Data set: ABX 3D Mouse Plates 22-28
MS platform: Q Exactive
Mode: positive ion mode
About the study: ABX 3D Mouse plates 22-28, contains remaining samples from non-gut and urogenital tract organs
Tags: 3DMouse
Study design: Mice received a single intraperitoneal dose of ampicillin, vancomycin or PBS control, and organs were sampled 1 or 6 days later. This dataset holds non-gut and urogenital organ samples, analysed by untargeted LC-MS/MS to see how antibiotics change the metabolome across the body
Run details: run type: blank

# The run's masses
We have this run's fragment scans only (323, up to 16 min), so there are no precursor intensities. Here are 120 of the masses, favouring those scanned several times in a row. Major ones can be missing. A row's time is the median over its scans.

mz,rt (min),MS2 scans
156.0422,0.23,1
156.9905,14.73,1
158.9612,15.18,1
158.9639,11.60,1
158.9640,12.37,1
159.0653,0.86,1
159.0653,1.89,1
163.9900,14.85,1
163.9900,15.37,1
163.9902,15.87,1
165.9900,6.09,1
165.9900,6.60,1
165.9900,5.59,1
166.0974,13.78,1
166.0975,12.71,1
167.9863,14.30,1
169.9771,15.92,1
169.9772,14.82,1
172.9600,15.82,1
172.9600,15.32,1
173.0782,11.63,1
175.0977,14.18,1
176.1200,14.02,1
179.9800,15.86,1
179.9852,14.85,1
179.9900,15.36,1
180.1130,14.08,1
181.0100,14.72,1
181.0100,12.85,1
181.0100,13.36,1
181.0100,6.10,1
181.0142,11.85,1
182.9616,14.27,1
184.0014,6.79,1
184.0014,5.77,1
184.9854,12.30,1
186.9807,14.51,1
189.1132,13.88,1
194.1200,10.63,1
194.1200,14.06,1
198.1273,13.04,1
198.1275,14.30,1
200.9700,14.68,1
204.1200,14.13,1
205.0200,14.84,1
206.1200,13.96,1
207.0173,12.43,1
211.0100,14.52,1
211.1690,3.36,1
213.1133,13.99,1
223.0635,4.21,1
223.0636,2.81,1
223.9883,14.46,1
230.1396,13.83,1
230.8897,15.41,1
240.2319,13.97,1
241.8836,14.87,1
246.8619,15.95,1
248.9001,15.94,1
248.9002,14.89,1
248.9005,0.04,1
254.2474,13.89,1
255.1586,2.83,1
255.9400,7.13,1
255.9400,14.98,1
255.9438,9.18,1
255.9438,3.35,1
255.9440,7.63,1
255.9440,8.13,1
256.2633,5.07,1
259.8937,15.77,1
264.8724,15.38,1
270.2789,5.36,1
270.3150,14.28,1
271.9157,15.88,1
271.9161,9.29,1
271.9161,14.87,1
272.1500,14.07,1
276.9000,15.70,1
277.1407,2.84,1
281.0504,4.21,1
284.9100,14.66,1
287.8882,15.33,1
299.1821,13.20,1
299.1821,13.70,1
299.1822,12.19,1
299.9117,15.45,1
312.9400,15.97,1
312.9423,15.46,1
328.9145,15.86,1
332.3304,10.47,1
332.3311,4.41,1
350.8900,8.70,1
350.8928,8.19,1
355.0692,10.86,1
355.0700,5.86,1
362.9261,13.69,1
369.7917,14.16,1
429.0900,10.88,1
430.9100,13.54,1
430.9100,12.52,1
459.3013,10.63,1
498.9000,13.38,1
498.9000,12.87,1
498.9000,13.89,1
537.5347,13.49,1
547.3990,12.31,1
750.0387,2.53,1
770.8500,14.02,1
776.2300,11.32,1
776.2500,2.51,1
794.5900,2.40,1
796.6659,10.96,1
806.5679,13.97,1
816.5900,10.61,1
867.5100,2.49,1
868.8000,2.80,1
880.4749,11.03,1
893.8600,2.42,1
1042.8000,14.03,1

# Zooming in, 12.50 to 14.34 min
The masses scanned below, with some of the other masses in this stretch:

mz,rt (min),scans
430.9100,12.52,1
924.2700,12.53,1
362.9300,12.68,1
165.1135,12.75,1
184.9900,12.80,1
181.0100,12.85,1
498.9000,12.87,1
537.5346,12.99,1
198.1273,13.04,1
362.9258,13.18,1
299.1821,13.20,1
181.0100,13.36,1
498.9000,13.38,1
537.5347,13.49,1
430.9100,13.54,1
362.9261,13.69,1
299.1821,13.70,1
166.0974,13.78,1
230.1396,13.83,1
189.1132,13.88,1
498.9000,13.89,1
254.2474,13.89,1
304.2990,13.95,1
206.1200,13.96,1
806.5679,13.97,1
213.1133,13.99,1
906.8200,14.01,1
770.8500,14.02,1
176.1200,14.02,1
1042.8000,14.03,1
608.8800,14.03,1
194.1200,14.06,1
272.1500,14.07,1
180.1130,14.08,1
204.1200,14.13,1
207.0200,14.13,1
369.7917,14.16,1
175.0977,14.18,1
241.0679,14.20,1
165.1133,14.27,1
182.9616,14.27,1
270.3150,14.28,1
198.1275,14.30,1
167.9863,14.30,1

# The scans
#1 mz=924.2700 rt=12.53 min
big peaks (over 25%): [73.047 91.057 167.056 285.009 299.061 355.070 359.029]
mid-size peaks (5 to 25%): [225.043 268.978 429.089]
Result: Likely siloxane background ion.

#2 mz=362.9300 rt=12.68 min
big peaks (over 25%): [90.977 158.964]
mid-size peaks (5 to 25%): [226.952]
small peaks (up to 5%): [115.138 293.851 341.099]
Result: Likely salt cluster ion.

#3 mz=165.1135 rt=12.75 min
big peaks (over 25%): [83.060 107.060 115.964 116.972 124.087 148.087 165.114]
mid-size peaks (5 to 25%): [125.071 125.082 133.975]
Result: Precursor loses NH3 to 148.087. Ion formula probably C8H13N4+.

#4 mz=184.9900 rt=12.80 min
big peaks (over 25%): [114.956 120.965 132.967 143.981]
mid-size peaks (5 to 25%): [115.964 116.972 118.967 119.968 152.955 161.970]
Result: Likely inorganic or metal-containing ion.

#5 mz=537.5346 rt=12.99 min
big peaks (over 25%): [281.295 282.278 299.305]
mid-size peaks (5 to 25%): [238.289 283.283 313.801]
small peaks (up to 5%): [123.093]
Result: Fragment formulas: 299.305 C18H39N2O+, 282.278 C18H36NO+, 281.295 C18H37N2+. [M+H]+ of C34H68N2O2; a weak lead is N-[2-(hexadecanoylamino)ethyl]hexadecanamide, CCCCCCCCCCCCCCCC(=O)NCCNC(=O)CCCCCCCCCCCCCCC or something close to it. Likely class: Fatty Acyls.
Possible structures for C34H68N2O2 [M+H]+ (probability):
- N-[2-(hexadecanoylamino)ethyl]hexadecanamide, CCCCCCCCCCCCCCCC(=O)NCCNC(=O)CCCCCCCCCCCCCCC (42%)
- something else (58%)

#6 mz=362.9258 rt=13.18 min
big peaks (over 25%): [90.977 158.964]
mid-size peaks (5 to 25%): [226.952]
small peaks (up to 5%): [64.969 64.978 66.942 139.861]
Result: Likely salt cluster ion.

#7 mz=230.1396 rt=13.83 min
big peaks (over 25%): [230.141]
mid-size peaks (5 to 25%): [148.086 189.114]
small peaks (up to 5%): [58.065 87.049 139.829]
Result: Assigned ions: 189.114 C10H13N4+, 148.086 C8H10N3+, 58.065 C3H8N+. Likely formula C12H15N5 ([M+H]+, ion C12H16N5+).

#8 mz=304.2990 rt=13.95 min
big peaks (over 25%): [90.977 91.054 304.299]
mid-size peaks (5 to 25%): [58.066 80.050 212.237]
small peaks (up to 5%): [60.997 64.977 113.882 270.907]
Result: Fragments: 212.237 C14H30N+, 91.054 C7H7+, 80.050 C5H6N+, 58.066 C3H8N+. Composition C21H38N+; not identified further.

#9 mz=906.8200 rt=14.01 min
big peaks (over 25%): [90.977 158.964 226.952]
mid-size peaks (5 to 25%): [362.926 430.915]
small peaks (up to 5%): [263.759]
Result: Likely salt cluster ion. This scan alone may not settle the call.

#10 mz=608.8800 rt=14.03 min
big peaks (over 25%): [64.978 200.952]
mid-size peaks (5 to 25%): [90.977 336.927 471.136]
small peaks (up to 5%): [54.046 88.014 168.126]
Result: Likely inorganic or metal-containing ion.

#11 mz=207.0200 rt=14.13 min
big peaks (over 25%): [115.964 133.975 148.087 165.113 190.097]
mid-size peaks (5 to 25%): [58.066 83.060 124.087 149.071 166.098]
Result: Unknown.

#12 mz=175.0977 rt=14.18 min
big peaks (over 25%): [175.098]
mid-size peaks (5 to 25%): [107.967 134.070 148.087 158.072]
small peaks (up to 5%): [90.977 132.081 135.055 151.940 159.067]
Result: Precursor loses NH3 to 158.072, HCN to 148.087. Composition C9H11N4+; not identified further.

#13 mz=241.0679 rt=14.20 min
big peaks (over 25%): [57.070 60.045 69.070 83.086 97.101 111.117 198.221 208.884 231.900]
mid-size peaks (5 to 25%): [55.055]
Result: Fragments: 83.086 C6H11+, 69.070 C5H9+, 57.070 C4H9+, 55.055 C4H7+. Composition C9H14NaO6+; not identified further.

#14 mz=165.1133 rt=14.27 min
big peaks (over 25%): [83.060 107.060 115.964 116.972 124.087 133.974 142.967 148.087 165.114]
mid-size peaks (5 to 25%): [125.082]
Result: Precursor loses NH3 to 148.087. Assigned product ions: 148.087 C8H10N3+, 125.082 C5H9N4+, 124.087 C6H10N3+, 107.060 C6H7N2+, 83.060 C4H7N2+. Ion formula probably C8H13N4+.

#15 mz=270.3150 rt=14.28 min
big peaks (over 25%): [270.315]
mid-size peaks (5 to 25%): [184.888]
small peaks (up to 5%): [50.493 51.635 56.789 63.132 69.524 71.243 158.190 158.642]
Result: Ion formula probably C18H40N+.

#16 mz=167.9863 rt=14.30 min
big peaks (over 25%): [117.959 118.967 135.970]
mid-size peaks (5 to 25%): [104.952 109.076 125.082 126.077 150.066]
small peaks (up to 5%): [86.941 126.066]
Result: Likely inorganic or metal-containing ion.

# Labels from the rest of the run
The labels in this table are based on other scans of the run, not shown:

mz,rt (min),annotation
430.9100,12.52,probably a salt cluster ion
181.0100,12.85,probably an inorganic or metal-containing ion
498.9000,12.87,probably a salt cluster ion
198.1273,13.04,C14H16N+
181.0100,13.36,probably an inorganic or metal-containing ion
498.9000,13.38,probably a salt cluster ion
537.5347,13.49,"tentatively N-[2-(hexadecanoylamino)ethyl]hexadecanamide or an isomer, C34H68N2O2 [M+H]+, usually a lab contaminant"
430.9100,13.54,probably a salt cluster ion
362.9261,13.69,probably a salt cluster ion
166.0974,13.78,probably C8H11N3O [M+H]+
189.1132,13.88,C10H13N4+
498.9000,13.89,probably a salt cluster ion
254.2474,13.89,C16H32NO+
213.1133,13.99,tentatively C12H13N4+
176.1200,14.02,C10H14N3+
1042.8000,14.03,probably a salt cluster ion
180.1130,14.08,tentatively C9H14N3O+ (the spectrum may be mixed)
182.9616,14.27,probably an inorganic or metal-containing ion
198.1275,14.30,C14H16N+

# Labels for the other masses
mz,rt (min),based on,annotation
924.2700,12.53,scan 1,probably a siloxane background ion
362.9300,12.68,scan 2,probably a salt cluster ion
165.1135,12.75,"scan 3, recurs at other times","tentatively C8H13N4+ (perhaps background, or a peak's tail)"
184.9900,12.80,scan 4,probably an inorganic or metal-containing ion
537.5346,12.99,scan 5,"tentatively N-[2-(hexadecanoylamino)ethyl]hexadecanamide or an isomer, C34H68N2O2 [M+H]+, usually a lab contaminant"
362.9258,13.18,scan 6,probably a salt cluster ion
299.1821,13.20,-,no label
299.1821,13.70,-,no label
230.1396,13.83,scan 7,probably C12H15N5 [M+H]+
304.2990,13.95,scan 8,C21H38N+
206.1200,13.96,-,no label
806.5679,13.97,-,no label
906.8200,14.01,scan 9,probably a salt cluster ion
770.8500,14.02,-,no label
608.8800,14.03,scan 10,probably an inorganic or metal-containing ion
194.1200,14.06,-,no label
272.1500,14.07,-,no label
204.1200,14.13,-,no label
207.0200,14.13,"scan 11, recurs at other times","no label (perhaps background, or a peak's tail)"
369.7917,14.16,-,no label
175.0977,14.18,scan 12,C9H11N4+
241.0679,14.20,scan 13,probably C9H14NaO6+
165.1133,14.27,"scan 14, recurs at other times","tentatively C8H13N4+ (perhaps background, or a peak's tail)"
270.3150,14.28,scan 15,tentatively C18H40N+
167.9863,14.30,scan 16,probably an inorganic or metal-containing ion